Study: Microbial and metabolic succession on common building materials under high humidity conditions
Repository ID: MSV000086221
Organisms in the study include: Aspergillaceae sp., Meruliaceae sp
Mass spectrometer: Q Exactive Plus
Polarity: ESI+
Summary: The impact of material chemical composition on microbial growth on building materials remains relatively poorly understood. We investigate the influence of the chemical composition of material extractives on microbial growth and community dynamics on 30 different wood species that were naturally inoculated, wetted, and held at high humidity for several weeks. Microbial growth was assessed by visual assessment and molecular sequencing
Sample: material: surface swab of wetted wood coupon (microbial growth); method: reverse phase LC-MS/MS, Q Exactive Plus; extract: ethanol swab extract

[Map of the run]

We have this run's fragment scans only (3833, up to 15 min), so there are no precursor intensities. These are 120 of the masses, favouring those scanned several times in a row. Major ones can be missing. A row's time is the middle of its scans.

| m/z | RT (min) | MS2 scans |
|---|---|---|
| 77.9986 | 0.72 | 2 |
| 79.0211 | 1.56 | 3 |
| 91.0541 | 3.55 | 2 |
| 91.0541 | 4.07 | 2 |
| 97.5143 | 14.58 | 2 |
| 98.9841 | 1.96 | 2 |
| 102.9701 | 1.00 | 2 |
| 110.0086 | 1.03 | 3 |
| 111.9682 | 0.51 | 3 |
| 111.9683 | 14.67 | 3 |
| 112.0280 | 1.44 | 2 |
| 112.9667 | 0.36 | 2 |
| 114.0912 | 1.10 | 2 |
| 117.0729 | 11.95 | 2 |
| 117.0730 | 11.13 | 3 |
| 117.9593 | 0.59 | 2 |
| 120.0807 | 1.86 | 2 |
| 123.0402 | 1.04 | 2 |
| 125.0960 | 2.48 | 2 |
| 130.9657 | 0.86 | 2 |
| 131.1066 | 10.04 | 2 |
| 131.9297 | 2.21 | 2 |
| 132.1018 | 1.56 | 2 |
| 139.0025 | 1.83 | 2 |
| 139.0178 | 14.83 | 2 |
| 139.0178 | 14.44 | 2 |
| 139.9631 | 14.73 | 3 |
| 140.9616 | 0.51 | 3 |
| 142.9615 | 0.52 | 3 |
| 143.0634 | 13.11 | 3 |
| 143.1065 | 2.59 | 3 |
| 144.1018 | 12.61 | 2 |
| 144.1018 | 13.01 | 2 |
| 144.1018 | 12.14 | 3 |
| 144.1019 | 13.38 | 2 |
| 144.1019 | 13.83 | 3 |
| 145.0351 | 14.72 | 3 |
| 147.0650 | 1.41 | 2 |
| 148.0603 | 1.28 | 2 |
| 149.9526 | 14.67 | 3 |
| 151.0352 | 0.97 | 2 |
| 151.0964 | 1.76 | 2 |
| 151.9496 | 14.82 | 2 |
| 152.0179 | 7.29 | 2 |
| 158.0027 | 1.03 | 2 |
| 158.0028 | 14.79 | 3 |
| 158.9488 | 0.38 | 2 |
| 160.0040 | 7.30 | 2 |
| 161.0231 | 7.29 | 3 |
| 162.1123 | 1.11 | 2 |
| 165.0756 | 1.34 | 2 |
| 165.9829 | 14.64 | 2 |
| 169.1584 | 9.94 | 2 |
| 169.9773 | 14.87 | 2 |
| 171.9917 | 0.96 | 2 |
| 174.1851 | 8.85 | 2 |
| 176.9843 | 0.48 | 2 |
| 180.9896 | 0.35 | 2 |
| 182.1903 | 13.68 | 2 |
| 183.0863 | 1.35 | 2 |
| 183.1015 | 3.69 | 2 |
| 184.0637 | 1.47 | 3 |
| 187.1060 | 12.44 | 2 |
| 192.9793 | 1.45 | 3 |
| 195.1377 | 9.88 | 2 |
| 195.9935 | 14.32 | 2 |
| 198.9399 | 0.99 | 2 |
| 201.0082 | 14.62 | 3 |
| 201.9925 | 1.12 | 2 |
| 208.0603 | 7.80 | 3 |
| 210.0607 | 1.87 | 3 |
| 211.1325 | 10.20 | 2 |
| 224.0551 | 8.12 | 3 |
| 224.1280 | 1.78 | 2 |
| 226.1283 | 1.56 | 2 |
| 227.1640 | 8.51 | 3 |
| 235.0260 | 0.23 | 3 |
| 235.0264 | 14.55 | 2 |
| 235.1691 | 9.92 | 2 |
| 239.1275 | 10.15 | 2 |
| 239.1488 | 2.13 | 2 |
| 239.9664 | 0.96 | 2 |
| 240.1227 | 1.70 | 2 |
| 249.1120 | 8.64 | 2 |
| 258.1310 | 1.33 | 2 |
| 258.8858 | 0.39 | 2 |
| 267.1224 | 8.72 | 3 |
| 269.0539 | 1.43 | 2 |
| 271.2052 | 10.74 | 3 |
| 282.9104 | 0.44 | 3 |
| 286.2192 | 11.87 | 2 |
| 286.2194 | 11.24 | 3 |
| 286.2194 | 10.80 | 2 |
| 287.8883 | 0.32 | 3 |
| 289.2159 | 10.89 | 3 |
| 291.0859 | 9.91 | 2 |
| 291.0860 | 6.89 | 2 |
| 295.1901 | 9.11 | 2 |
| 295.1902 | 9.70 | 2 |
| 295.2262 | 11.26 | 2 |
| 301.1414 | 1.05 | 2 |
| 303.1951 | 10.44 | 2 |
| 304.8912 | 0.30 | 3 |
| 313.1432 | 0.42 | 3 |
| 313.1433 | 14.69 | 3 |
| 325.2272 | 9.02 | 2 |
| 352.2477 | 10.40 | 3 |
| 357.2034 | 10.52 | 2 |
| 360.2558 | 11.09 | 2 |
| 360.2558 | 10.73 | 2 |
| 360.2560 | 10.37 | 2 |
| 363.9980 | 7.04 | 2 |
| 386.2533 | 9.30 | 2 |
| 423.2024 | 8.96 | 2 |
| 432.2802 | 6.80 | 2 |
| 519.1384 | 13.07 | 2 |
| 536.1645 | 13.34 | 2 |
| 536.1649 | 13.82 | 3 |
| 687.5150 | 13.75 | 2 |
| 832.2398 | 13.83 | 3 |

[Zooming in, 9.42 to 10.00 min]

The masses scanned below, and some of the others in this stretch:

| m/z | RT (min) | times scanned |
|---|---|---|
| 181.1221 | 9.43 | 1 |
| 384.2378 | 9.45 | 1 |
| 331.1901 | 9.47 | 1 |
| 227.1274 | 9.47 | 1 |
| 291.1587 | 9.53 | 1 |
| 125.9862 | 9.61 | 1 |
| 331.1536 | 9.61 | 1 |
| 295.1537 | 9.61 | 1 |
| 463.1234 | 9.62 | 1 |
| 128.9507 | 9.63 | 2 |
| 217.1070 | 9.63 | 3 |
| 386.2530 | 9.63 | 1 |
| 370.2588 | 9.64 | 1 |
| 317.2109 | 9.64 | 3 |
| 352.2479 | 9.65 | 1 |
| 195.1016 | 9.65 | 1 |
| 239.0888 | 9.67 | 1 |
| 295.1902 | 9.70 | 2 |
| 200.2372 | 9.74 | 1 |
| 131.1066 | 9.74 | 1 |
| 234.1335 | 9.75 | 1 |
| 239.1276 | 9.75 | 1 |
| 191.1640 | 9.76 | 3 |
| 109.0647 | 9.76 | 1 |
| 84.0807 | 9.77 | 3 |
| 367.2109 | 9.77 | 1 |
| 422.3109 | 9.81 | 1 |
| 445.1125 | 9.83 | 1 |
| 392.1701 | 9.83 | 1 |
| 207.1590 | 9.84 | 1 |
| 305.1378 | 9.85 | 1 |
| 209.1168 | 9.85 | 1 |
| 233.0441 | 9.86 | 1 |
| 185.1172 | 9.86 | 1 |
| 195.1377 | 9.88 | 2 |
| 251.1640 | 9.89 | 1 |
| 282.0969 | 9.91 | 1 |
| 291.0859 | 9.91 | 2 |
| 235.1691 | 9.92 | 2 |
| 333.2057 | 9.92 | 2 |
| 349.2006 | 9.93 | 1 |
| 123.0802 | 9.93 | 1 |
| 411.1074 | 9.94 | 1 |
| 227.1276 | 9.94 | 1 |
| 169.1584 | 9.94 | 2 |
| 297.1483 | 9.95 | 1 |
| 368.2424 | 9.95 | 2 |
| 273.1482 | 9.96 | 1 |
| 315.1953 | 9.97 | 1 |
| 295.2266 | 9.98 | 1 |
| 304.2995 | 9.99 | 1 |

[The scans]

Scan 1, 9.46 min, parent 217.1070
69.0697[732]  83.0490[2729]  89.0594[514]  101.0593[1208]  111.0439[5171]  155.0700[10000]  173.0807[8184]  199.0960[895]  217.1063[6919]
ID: [M+H]+ of C10H16O5; best candidate, uncertain: Lactone G (AA-DEG), O=C1CCCCC(=O)OCCOCCO1.
Ranked candidates for C10H16O5 [M+H]+:
- Lactone G (AA-DEG), O=C1CCCCC(=O)OCCOCCO1 62%
- not listed 38%
Peak formulas, by exact mass:
- 69.0697 C5H9+
- 83.0490 C5H7O+
- 89.0594 C4H9O2+
- 101.0593 C5H9O2+
- 111.0439 C6H7O2+
- 155.0700 C8H11O3+ (C2H6O2 lost)
- 173.0807 C8H13O4+ (C2H4O lost)
- 199.0960 C10H15O4+ (H2O lost)
- 217.1063 C10H17O5+ precursor

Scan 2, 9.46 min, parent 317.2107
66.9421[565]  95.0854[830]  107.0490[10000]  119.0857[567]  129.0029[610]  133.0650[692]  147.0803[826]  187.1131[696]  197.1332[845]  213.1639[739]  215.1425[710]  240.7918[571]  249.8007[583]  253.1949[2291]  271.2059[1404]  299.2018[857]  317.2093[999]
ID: Ion formula C20H29O3+; adduct and structure open.
Peak formulas, by exact mass:
- 95.0854 C7H11+
- 107.0490 C7H7O+
- 119.0857 C9H11+
- 133.0650 C9H9O+
- 147.0803 C10H11O+
- 197.1332 C15H17+
- 213.1639 C16H21+
- 215.1425 C15H19O+
- 253.1949 C19H25+ (CH2O2 + H2O lost)
- 271.2059 C19H27O+ (CH2O2 lost)
- 299.2018 C20H27O2+ (H2O lost)
- 317.2093 C20H29O3+ precursor

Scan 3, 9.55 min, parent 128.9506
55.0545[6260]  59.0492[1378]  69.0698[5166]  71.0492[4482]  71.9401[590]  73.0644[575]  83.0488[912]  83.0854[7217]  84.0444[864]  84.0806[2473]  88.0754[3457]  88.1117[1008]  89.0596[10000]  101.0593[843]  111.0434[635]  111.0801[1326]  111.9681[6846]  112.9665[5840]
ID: No annotation.

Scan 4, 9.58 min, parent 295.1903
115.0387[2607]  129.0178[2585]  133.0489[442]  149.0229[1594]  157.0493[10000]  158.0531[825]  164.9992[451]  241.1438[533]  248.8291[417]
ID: Likely formula C17H26O4 ([M+H]+, ion C17H27O4+).
Peak formulas, by exact mass:
- 115.0387 C5H7O3+
- 129.0178 C5H5O4+
- 133.0489 C5H9O4+
- 149.0229 C8H5O3+
- 157.0493 C7H9O4+
- 241.1438 C13H21O4+ (C4H6 lost)

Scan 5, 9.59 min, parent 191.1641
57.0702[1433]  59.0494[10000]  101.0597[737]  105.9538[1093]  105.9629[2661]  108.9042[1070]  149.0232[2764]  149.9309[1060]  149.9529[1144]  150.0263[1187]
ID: Likely formula C10H22O3 ([M+H]+, ion C10H23O3+). Class: Organooxygen compounds.
Ranked candidates for C10H22O3 [M+H]+:
- 1-(1-butoxypropan-2-yloxy)propan-2-ol, CCCCOCC(C)OCC(C)O 20%
- 2-(2-butoxypropoxy)propan-1-ol, CCCCOC(C)COC(C)CO 4%
- not listed 76%
Peak formulas, by exact mass:
- 57.0702 C4H9+
- 59.0494 C3H7O+
- 101.0597 C5H9O2+

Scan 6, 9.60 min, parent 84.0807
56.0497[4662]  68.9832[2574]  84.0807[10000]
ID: Ion formula probably C5H10N+.
Ranked candidates for C5H9N [M+H]+:
- Pentanenitrile, CCCCC#N 16%
- 2-Methylbutyronitrile, CCC(C)C#N 6%
- 1-methyl-1-azaspiro[2.2]pentane, CN1CC12CC2 3%
- not listed 75%
Peak formulas, by exact mass:
- 56.0497 C3H6N+ (C2H4 lost)
- 84.0807 C5H10N+ precursor

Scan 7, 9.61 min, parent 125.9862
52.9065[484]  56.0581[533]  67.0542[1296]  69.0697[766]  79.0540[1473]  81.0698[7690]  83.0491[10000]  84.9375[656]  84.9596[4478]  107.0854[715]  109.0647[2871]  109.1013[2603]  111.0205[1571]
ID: Unknown.

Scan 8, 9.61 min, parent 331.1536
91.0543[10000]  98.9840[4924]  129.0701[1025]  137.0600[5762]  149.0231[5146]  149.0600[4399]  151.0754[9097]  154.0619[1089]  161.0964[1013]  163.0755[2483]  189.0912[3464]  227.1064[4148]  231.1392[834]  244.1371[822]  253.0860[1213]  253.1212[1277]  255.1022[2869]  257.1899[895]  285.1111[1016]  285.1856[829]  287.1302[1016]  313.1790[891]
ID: Likely formula C19H22O5 ([M+H]+, ion C19H23O5+).
Peak formulas, by exact mass:
- 91.0543 C7H7+
- 129.0701 C10H9+
- 137.0600 C8H9O2+
- 149.0231 C8H5O3+
- 149.0600 C9H9O2+
- 151.0754 C9H11O2+
- 154.0619 C8H10O3+•
- 161.0964 C11H13O+
- 163.0755 C10H11O2+
- 189.0912 C12H13O2+
- 227.1064 C15H15O2+
- 253.0860 C16H13O3+
- 253.1212 C17H17O2+ (C2H6O3 lost)
- 255.1022 C16H15O3+ (C3H8O2 lost)
- 285.1111 C17H17O4+ (C2H6O lost)

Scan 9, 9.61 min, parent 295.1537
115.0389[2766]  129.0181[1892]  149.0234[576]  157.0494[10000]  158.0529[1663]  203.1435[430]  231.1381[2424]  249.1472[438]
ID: Likely formula C16H22O5 ([M+H]+, ion C16H23O5+).
Peak formulas, by exact mass:
- 115.0389 C5H7O3+
- 129.0181 C5H5O4+
- 149.0234 C8H5O3+
- 157.0494 C7H9O4+
- 203.1435 C14H19O+ (C2H4O4 lost)
- 231.1381 C15H19O2+ (CH2O2 + H2O lost)
- 249.1472 C15H21O3+ (CH2O2 lost)

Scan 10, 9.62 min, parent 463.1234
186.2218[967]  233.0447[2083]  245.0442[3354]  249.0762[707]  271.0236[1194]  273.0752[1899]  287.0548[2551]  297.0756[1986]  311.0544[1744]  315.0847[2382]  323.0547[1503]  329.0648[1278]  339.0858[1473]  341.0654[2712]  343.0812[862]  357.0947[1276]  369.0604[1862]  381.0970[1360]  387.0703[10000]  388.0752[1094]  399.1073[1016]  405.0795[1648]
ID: Ion formula C22H23O11+; adduct and structure open.
Peak formulas, by exact mass:
- 233.0447 C12H9O5+
- 245.0442 C13H9O5+
- 249.0762 C13H13O5+
- 273.0752 C15H13O5+
- 287.0548 C15H11O6+
- 297.0756 C17H13O5+
- 311.0544 C17H11O6+
- 315.0847 C17H15O6+
- 329.0648 C17H13O7+
- 339.0858 C19H15O6+
- 341.0654 C18H13O7+
- 343.0812 C18H15O7+
- 357.0947 C19H17O7+
- 369.0604 C19H13O8+
- 381.0970 C21H17O7+
- 387.0703 C19H15O9+ (C3H8O2 lost)
- 399.1073 C21H19O8+ (CH2O2 + H2O lost)
- 405.0795 C19H17O10+ (C3H6O lost)

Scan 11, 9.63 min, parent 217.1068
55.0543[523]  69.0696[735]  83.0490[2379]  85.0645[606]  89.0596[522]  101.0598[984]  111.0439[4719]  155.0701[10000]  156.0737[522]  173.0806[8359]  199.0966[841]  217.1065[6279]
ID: [M+H]+ of C10H16O5; best candidate, uncertain: Lactone G (AA-DEG), O=C1CCCCC(=O)OCCOCCO1.
Ranked candidates for C10H16O5 [M+H]+:
- Lactone G (AA-DEG), O=C1CCCCC(=O)OCCOCCO1 61%
- not listed 39%
Peak formulas, by exact mass:
- 55.0543 C4H7+
- 69.0696 C5H9+
- 83.0490 C5H7O+
- 85.0645 C5H9O+
- 89.0596 C4H9O2+
- 101.0598 C5H9O2+
- 111.0439 C6H7O2+
- 155.0701 C8H11O3+ (C2H6O2 lost)
- 173.0806 C8H13O4+ (C2H4O lost)
- 199.0966 C10H15O4+ (H2O lost)
- 217.1065 C10H17O5+ precursor

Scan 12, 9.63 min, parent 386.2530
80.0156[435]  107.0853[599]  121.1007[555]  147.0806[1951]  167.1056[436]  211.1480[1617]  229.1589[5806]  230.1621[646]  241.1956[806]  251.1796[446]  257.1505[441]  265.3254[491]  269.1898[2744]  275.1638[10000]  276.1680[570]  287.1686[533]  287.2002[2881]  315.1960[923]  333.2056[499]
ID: Low-mass fragments fit 121.1007 C9H13+, 107.0853 C8H11+. Ranked ion formulas (unconfirmed): C20H36NO6+, score 0.39.

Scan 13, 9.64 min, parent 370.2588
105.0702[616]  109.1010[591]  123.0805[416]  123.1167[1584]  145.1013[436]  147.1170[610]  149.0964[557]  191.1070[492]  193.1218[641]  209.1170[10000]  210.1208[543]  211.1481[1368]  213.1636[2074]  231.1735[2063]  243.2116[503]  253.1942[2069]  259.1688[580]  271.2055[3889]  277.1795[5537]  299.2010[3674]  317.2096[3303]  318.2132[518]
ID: Likely formula C20H32O5 ([M+NH4]+, ion C20H36NO5+).
Peak formulas, by exact mass:
- 105.0702 C8H9+
- 109.1010 C8H13+
- 123.0805 C8H11O+
- 123.1167 C9H15+
- 145.1013 C11H13+
- 147.1170 C11H15+
- 149.0964 C10H13O+
- 191.1070 C12H15O2+
- 193.1218 C12H17O2+
- 209.1170 C12H17O3+
- 243.2116 C18H27+
- 253.1942 C19H25+
- 259.1688 C17H23O2+
- 271.2055 C19H27O+
- 277.1795 C17H25O3+
- 299.2010 C20H27O2+
- 317.2096 C20H29O3+ (2 H2O + NH3 lost)

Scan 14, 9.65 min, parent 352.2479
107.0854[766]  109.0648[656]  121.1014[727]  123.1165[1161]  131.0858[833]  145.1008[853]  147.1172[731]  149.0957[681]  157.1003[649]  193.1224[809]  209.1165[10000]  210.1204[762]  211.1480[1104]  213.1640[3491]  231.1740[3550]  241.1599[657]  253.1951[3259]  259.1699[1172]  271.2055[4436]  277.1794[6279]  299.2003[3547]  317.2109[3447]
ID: Likely formula C20H30O4 ([M+NH4]+, ion C20H34NO4+).
Peak formulas, by exact mass:
- 107.0854 C8H11+
- 109.0648 C7H9O+
- 121.1014 C9H13+
- 123.1165 C9H15+
- 131.0858 C10H11+
- 145.1008 C11H13+
- 147.1172 C11H15+
- 149.0957 C10H13O+
- 157.1003 C12H13+
- 193.1224 C12H17O2+
- 209.1165 C12H17O3+
- 231.1740 C16H23O+
- 253.1951 C19H25+
- 259.1699 C17H23O2+
- 271.2055 C19H27O+
- 277.1794 C17H25O3+ (C3H9NO lost)
- 299.2003 C20H27O2+ (2 H2O + NH3 lost)
- 317.2109 C20H29O3+ (H2O + NH3 lost)

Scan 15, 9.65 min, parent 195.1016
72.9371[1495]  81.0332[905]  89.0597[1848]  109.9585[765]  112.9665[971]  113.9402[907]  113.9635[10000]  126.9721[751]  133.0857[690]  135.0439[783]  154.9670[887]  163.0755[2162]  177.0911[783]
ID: Likely formula C11H14O3 ([M+H]+, ion C11H15O3+). Much of the strong signal is not assigned to this ion.

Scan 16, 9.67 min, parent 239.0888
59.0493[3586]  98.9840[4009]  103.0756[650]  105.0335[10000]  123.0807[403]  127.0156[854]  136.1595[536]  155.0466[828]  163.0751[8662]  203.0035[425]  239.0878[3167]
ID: [M+Na]+ of C10H16O5; best candidate, uncertain: Lactone G (AA-DEG), O=C1CCCCC(=O)OCCOCCO1. This ion alone may not settle the call.
Peak formulas, by exact mass:
- 59.0493 C3H7O+
- 103.0756 C5H11O2+
- 105.0335 C7H5O+
- 123.0807 C8H11O+
- 163.0751 C10H11O2+
- 239.0878 C10H16NaO5+ precursor

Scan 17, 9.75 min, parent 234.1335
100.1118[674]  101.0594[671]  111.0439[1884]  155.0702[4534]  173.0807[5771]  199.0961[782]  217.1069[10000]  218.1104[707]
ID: Ion formula C10H20NO5+; adduct and structure open.
Peak formulas, by exact mass:
- 101.0594 C5H9O2+
- 111.0439 C6H7O2+
- 155.0702 C8H11O3+
- 173.0807 C8H13O4+ (C2H7NO lost)
- 199.0961 C10H15O4+ (H2O + NH3 lost)
- 217.1069 C10H17O5+ (NH3 lost)

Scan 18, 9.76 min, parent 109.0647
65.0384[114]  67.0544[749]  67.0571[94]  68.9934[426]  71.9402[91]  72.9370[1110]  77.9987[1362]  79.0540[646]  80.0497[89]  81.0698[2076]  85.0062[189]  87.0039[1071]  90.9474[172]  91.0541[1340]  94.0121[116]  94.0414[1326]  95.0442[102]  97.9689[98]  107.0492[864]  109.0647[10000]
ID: Ion formula C7H9O+; adduct and structure open. May be an in-source fragment.
Peak formulas, by exact mass:
- 65.0384 C5H5+ (C2H4O lost)
- 67.0544 C5H7+ (C2H2O lost)
- 79.0540 C6H7+ (CH2O lost)
- 81.0698 C6H9+ (CO lost)
- 91.0541 C7H7+ (H2O lost)
- 94.0414 C6H6O+•
- 109.0647 C7H9O+ precursor

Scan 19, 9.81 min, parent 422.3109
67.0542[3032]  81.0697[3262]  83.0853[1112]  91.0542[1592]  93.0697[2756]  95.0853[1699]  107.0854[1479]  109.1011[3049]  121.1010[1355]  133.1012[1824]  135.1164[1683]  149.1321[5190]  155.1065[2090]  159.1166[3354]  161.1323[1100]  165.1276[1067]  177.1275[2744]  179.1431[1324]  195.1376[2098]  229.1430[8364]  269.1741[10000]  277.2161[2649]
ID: Ion formula C21H44NO7+; adduct and structure open.
Peak formulas, by exact mass:
- 67.0542 C5H7+
- 81.0697 C6H9+
- 83.0853 C6H11+
- 91.0542 C7H7+
- 93.0697 C7H9+
- 95.0853 C7H11+
- 107.0854 C8H11+
- 109.1011 C8H13+
- 121.1010 C9H13+
- 133.1012 C10H13+
- 135.1164 C10H15+
- 149.1321 C11H17+
- 155.1065 C9H15O2+
- 159.1166 C12H15+
- 161.1323 C12H17+
- 165.1276 C11H17O+
- 177.1275 C12H17O+
- 179.1431 C12H19O+
- 195.1376 C12H19O2+
- 229.1430 C12H21O4+
- 277.2161 C18H29O2+

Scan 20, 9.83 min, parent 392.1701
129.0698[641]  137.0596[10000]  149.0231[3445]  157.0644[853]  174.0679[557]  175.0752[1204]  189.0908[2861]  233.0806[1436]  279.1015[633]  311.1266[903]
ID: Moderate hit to Nortrachelogenin, COc1cc(CC2COC(=O)C2(O)Cc2ccc(O)c(OC)c2)ccc1O; C20H22O7 as [M+NH4]+. The formula is firmer than the structure.
Peak formulas, by exact mass:
- 129.0698 C10H9+
- 137.0596 C8H9O2+
- 157.0644 C11H9O+
- 175.0752 C11H11O2+
- 189.0908 C12H13O2+
- 233.0806 C13H13O4+
- 279.1015 C18H15O3+
- 311.1266 C19H19O4+

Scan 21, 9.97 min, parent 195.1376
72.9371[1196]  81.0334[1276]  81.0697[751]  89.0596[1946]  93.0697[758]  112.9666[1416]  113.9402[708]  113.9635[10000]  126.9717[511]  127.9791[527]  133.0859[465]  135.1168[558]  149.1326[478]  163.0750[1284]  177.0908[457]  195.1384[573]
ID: Likely formula C12H18O2 ([M+H]+, ion C12H19O2+). Much of the strong signal is not assigned to this ion.

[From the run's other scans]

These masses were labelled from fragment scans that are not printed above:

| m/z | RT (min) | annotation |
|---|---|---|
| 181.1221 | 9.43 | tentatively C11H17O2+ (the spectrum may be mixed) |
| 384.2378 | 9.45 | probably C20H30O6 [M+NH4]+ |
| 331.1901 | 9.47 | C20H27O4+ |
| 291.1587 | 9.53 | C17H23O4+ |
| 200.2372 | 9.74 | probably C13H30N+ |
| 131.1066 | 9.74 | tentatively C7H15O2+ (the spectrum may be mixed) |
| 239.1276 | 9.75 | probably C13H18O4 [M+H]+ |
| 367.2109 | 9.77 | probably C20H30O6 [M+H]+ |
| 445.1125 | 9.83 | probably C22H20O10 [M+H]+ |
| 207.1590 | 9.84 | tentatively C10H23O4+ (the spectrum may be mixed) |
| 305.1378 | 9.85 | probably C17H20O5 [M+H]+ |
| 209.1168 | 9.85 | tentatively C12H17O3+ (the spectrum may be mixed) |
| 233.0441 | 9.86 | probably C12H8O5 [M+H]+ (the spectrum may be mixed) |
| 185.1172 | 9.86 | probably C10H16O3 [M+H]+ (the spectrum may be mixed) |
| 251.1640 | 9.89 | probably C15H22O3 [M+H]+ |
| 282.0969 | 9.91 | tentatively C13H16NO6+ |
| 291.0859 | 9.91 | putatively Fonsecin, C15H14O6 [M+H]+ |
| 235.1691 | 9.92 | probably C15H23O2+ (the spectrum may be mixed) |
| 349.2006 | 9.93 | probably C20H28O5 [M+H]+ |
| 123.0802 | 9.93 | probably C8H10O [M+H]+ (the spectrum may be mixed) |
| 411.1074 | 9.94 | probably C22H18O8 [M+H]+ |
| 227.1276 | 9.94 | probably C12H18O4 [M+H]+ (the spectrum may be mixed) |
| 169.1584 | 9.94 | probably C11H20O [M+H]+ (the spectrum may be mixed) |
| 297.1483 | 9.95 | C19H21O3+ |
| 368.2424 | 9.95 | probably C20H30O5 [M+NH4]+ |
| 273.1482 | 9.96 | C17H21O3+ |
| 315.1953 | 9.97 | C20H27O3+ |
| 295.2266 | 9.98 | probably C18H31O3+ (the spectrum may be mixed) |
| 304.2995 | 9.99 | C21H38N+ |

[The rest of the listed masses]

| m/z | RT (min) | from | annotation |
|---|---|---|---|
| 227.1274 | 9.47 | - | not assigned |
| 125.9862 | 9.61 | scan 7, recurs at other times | not assigned (perhaps background, or a peak's tail) |
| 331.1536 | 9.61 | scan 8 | probably C19H22O5 [M+H]+ |
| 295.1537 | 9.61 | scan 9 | probably C16H22O5 [M+H]+ |
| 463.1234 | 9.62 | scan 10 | C22H23O11+ |
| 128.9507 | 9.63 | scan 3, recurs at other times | not assigned (perhaps background, or a peak's tail) |
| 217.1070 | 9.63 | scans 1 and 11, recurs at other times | tentatively Lactone G (AA-DEG), C10H16O5 [M+H]+, usually a lab contaminant (perhaps background, or a peak's tail) |
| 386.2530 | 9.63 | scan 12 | not assigned |
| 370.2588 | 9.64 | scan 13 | probably C20H32O5 [M+NH4]+ |
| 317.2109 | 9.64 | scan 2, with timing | probably [M+H-2H2O]+ of the molecule that gives 370.2588 (C20H32O5) |
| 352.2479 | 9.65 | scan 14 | probably C20H30O4 [M+NH4]+ |
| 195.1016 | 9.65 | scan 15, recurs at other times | probably C11H14O3 [M+H]+ (the spectrum may be mixed) (perhaps background, or a peak's tail) |
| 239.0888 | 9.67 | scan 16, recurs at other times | tentatively Lactone G (AA-DEG), C10H16O5 [M+Na]+, usually a lab contaminant (perhaps background, or a peak's tail) |
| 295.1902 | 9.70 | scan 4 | probably C17H26O4 [M+H]+ |
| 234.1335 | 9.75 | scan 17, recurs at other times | C10H20NO5+ (perhaps background, or a peak's tail) |
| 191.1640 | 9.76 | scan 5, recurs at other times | probably C10H22O3 [M+H]+ (perhaps background, or a peak's tail) |
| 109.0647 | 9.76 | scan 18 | probably C7H9O+ |
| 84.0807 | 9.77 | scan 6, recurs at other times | tentatively C5H10N+ (perhaps background, or a peak's tail) |
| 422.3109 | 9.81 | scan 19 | C21H44NO7+ |
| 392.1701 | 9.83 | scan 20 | tentatively Nortrachelogenin or an isomer, C20H22O7 [M+NH4]+ |
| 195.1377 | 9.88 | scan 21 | probably C12H18O2 [M+H]+ (the spectrum may be mixed) |
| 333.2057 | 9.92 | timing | probably [M+H-H2O]+ of the molecule that gives 368.2424 (C20H30O5) |

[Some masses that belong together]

- At 9.64 min, 2 masses probably come from one molecule, C20H32O5: 370.2588 [M+NH4]+ and 317.2109 [M+H-2H2O]+.
- At 9.95 min, 2 masses probably come from one molecule, C20H30O5: 368.2424 [M+NH4]+ and 333.2057 [M+H-H2O]+.